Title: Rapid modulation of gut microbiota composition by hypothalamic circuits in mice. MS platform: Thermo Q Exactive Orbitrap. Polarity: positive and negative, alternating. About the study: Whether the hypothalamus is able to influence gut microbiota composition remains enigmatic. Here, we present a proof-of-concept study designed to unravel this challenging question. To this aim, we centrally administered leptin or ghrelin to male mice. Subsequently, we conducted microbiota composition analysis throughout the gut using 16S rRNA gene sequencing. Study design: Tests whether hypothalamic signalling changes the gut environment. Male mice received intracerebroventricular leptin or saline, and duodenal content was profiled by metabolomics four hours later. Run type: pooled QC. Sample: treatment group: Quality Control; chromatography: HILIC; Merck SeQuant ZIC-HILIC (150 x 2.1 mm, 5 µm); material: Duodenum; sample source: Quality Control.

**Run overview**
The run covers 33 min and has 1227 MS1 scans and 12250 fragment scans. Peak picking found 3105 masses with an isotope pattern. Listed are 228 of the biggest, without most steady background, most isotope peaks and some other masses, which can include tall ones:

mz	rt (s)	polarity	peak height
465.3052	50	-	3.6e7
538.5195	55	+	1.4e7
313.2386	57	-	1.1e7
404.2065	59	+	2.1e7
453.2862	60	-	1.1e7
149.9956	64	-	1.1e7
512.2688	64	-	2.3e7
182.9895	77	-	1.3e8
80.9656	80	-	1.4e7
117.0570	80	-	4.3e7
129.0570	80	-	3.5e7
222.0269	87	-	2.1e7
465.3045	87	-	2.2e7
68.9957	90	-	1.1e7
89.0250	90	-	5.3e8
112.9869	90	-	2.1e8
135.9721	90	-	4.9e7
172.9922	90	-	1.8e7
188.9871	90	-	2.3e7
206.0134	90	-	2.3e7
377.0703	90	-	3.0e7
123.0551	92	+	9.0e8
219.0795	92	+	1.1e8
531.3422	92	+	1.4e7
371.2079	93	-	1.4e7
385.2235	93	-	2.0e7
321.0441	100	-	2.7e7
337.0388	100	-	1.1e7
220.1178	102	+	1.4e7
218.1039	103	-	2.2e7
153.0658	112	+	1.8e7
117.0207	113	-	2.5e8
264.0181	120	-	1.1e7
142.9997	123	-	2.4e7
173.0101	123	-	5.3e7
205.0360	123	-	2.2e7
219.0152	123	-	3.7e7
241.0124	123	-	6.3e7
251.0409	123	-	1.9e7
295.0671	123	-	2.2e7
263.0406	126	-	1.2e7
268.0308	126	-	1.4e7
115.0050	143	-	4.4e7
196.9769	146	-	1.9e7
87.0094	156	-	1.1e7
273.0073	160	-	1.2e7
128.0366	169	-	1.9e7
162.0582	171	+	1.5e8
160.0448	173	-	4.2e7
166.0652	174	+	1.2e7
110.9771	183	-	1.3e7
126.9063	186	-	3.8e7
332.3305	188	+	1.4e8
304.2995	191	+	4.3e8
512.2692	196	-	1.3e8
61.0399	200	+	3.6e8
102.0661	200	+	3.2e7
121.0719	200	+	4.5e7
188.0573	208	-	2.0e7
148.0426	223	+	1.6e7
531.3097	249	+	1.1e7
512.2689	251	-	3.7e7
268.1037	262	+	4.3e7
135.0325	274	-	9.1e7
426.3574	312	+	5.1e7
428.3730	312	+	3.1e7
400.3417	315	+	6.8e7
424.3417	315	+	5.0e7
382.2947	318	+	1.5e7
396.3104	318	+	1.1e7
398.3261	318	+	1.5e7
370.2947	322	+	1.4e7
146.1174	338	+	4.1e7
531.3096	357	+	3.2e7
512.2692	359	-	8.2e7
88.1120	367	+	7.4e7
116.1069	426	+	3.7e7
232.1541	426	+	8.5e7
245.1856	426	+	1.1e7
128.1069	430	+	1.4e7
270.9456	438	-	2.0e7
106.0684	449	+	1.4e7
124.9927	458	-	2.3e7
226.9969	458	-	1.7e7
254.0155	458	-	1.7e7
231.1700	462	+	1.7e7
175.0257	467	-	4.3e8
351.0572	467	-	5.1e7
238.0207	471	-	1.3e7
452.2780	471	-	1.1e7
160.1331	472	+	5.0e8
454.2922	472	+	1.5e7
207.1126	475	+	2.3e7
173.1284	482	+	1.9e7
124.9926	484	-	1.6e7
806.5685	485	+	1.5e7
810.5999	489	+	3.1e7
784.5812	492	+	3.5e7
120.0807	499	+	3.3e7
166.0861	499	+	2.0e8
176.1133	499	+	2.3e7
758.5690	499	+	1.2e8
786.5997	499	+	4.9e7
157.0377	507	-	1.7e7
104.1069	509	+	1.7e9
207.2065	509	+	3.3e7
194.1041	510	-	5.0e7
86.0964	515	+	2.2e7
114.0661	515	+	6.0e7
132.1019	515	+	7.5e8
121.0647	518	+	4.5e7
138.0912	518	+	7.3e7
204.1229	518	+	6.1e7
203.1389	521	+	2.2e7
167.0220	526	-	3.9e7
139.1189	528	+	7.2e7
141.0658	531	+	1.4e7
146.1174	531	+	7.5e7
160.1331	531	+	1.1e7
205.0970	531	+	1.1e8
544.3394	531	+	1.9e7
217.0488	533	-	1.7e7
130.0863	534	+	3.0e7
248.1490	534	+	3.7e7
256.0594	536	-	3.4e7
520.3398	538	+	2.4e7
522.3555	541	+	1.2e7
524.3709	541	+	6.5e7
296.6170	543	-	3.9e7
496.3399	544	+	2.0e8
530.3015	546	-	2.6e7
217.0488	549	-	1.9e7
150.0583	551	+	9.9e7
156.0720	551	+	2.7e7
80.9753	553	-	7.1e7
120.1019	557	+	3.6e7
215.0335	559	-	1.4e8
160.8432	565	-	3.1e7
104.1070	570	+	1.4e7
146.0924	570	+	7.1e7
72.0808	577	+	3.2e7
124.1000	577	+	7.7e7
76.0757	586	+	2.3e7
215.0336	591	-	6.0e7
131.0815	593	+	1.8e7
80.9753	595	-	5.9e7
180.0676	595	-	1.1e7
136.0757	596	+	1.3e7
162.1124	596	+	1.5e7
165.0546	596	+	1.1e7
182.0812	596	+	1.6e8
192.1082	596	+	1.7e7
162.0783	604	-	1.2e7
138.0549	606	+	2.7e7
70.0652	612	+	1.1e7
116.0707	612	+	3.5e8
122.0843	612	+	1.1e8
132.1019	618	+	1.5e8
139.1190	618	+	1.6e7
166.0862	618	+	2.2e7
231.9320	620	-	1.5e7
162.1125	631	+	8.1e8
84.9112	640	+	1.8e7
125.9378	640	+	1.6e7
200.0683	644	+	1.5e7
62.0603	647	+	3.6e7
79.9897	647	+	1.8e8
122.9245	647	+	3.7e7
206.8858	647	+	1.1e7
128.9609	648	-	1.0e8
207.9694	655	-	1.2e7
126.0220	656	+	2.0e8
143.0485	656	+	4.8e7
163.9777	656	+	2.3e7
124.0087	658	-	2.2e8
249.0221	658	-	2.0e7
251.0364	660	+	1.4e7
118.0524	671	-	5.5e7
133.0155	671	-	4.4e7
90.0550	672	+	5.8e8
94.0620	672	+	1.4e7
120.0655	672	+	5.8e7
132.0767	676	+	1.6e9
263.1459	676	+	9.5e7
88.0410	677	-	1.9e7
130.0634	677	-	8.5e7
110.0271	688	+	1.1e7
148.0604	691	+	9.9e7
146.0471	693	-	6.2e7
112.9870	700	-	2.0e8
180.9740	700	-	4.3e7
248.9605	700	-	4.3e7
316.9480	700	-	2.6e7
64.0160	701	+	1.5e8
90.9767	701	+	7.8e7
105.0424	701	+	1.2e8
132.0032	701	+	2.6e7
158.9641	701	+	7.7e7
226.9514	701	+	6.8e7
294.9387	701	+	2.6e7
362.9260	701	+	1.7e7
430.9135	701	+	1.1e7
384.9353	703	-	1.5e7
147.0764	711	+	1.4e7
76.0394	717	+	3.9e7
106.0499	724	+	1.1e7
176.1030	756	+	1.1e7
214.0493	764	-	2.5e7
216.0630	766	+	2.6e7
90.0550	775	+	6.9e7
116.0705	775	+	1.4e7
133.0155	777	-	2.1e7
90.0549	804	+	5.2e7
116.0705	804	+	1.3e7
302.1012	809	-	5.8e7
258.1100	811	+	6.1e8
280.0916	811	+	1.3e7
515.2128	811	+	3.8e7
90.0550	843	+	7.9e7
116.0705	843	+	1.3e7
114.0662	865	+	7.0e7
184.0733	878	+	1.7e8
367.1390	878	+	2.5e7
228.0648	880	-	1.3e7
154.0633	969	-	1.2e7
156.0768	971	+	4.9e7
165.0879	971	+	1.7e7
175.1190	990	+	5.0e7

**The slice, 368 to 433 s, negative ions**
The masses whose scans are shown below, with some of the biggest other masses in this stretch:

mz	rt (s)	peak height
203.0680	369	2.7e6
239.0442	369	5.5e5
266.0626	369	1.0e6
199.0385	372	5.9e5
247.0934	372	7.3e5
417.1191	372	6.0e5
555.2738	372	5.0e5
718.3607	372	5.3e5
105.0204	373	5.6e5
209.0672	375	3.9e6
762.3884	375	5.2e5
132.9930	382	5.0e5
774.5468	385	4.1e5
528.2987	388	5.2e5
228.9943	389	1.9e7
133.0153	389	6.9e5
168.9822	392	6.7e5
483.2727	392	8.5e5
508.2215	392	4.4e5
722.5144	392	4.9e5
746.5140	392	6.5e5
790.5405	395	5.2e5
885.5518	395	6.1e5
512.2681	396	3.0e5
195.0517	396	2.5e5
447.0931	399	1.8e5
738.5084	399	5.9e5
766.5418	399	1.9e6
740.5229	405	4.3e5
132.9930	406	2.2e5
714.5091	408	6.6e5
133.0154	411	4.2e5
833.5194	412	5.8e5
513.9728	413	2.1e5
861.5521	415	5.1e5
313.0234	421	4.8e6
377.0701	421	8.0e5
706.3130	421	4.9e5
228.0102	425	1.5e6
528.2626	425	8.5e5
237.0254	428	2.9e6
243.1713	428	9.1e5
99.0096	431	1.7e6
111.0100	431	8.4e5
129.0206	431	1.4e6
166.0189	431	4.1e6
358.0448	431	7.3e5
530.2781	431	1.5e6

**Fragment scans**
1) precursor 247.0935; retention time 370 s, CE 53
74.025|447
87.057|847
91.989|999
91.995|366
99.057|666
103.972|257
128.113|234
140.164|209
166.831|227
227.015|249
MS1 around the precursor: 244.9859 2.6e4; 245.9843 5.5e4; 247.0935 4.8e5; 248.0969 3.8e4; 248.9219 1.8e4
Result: Ion C9H15N2O6-, likely [M-H]- of C9H16N2O6; structure open. Much of the strong signal is not assigned to this ion.

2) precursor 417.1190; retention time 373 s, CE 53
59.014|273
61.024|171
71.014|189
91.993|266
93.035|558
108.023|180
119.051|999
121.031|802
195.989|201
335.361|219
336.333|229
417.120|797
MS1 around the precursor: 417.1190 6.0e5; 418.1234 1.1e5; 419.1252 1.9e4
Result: Ion C21H21O9-, likely [M-H]- of C21H22O9; structure open.

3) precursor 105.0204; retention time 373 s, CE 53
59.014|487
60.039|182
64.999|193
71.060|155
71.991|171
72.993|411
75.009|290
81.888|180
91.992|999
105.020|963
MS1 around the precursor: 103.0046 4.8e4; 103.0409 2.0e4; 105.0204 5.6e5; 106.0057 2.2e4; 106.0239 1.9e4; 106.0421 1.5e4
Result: Losses from the precursor: CH2O to 75.009, CH4O to 72.993. Fragments with one fitting formula: 75.009 C2H3O3-, 72.993 C2HO3-, 59.014 C2H3O2-. No formula scored well. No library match.

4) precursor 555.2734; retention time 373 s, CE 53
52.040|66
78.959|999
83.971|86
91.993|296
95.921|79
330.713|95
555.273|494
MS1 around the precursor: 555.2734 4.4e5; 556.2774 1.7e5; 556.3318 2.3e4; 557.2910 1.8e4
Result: Tentative formulas, best first: C28H44O9P- 0.16. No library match.

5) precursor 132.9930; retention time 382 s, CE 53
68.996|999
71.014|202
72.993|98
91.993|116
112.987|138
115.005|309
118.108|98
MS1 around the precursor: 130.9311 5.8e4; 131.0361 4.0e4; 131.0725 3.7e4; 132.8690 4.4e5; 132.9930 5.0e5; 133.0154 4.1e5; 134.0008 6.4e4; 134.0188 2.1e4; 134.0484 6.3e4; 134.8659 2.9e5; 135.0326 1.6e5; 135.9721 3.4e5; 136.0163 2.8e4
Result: Fragments with one fitting formula: 71.014 C3H3O2-. No formula scored well. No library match. The spectrum may be mixed.

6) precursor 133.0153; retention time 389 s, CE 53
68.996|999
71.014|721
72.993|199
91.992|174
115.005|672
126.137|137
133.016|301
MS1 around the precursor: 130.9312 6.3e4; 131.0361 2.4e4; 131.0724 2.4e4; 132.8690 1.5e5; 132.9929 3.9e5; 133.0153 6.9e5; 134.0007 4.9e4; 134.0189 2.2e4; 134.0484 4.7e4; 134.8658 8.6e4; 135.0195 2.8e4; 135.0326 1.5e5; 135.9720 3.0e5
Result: Ion formula probably C5HN4O-. A better scan would help confirm this.

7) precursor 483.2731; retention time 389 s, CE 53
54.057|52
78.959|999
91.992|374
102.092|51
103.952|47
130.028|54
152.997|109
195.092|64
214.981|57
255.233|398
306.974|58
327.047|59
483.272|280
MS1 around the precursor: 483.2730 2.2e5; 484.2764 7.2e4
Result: Tentatively the lipid LPG 16:0 (C22H45O9P, [M-H]-). A better scan would help confirm this. Estimated probability 0.52.
Fragment ions:
  483.272: precursor
  255.233: C16H31O2-
  78.959: O3P-

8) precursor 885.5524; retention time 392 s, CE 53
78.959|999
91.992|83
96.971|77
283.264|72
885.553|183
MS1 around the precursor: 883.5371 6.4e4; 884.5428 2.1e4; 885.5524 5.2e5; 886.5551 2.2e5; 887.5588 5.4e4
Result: Likely the lipid PI 38:4 (C47H83O13P, [M-H]-). Estimated probability 0.81.
Fragment ions:
  885.553: precursor
  283.264: C18H35O2-
  96.971: H2O4P-
  78.959: O3P-

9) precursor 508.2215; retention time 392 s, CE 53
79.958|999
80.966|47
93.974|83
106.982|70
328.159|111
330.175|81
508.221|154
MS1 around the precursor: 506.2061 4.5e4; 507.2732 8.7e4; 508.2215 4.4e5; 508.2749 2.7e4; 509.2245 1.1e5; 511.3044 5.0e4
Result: Losses from the precursor: C6H12O6 to 328.159. Tentative formulas, best first: C22H38NO10S- 0.09. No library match.

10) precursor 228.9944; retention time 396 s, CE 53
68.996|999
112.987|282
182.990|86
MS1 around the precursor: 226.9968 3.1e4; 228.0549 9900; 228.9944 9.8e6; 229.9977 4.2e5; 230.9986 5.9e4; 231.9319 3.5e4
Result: Ion formula probably C4H3F6O4-. Estimated probability 0.84.
Fragment ions:
  182.990: C3HF6O2-
  68.996: CF3-

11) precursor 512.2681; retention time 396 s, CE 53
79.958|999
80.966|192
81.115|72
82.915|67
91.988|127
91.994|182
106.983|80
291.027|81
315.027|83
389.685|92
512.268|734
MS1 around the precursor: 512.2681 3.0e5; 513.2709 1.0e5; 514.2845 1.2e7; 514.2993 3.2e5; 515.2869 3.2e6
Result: Ion formula probably C26H42NO7S-. This ion alone may not settle the call. Estimated probability 0.54.
Fragment ions:
  512.268: precursor
  80.966: HO3S-

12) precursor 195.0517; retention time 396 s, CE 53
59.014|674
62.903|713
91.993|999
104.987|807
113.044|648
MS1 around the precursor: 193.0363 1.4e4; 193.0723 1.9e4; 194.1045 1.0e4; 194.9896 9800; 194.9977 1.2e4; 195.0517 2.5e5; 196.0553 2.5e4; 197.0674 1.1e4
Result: Ion formula probably C6H11O7-. A better scan would help confirm this. Much of the strong signal is not assigned to this ion.

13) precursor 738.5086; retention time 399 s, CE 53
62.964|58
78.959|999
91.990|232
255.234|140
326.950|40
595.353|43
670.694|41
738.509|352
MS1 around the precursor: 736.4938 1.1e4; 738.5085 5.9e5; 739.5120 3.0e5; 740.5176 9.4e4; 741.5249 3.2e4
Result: Ion formula probably C41H73NO8P-. A better scan would help confirm this. Estimated probability 0.81.
Fragment ions:
  738.509: precursor
  255.234: C16H31O2-
  78.959: O3P-

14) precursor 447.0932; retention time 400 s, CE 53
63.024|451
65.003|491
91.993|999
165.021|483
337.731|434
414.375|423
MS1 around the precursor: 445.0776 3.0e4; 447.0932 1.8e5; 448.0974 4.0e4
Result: Ion formula C21H19O11-; adduct and structure open. A better scan would help confirm this. Much of the strong signal is not assigned to this ion.

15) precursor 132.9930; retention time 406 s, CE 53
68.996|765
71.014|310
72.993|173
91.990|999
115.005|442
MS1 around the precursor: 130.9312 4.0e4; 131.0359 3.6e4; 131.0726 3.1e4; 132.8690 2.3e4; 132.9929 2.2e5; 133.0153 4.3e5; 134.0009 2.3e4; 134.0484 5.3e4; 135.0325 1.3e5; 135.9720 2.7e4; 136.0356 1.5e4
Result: Fragments with one fitting formula: 71.014 C3H3O2-. No formula scored well. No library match. The spectrum may be mixed.

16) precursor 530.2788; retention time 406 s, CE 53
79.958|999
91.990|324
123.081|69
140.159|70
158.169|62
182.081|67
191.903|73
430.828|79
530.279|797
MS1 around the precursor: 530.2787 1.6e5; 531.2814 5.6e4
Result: Ion C26H44NO8S-, likely [M-H]- of C26H45NO8S; structure open. Estimated probability 0.77. Likely class: Steroids and steroid derivatives. A better scan would help confirm this.
Fragment ions:
  530.279: precursor
  123.081: C8H11O-

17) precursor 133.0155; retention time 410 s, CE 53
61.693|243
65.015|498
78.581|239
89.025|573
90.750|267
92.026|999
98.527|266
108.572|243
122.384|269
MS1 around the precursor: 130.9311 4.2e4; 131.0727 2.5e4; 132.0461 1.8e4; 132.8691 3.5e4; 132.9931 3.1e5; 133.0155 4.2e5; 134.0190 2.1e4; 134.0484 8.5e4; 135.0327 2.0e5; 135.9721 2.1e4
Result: Ion formula probably C5HN4O-. A better scan would help confirm this. Much of the strong signal is not assigned to this ion.

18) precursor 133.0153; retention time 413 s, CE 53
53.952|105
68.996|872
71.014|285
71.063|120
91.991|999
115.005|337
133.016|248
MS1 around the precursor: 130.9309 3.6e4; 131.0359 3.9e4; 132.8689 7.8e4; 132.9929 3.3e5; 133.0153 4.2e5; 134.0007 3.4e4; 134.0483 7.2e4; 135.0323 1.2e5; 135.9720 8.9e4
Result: Ion formula probably C5HN4O-. A better scan would help confirm this. Much of the strong signal is not assigned to this ion.

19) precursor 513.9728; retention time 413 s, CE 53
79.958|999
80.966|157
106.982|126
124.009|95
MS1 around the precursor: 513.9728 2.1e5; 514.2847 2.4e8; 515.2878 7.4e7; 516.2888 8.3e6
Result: Reads as inorganic or metal-containing ion. Estimated probability 0.80. The spectrum may be mixed.

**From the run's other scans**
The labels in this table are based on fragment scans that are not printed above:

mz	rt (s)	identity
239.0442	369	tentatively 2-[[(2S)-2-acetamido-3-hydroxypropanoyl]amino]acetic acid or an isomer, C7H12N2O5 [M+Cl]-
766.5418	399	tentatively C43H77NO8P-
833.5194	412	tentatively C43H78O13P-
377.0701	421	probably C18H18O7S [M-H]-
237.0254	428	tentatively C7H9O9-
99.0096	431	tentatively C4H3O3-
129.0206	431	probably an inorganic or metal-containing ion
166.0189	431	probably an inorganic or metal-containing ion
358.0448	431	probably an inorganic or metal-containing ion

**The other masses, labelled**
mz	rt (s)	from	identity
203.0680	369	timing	probably [M-H]- of the molecule that gives 239.0442 (C7H12N2O5)
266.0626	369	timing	probably [M+NO3]- of the molecule that gives 239.0442 (C7H12N2O5)
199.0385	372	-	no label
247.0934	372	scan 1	probably C9H16N2O6 [M-H]- (the spectrum may be mixed)
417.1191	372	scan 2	probably C21H22O9 [M-H]-
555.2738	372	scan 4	no label
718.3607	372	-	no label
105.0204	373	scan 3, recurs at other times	no label (perhaps background, or a peak's tail)
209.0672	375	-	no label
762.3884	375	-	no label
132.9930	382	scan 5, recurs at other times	no label (perhaps background, or a peak's tail)
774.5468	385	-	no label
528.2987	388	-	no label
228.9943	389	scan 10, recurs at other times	tentatively C4H3F6O4- (perhaps background, or a peak's tail)
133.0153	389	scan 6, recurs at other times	tentatively C5HN4O- (perhaps background, or a peak's tail)
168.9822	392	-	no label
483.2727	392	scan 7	tentatively LPG 16:0, C22H45O9P [M-H]-
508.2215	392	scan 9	no label
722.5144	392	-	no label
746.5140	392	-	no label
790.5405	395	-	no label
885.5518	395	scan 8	likely PI 38:4, C47H83O13P [M-H]-
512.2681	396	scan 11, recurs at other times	tentatively C26H42NO7S- (perhaps background, or a peak's tail)
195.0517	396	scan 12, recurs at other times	tentatively C6H11O7- (the spectrum may be mixed) (perhaps background, or a peak's tail)
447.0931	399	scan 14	probably C21H19O11- (the spectrum may be mixed)
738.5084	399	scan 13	tentatively C41H73NO8P-
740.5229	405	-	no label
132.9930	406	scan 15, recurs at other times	no label (perhaps background, or a peak's tail)
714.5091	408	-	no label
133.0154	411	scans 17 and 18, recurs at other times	tentatively C5HN4O- (the spectrum may be mixed) (perhaps background, or a peak's tail)
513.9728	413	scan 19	probably an inorganic or metal-containing ion
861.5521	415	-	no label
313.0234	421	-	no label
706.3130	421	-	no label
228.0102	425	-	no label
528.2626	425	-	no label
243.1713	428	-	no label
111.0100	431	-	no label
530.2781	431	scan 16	probably C26H45NO8S [M-H]-

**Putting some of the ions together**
- At 369 s, 3 masses probably come from one molecule, tentatively 2-[[(2S)-2-acetamido-3-hydroxypropanoyl]amino]acetic acid or an isomer (C7H12N2O5): 239.0442 [M+Cl]-, 203.0680 [M-H]- and 266.0626 [M+NO3]-.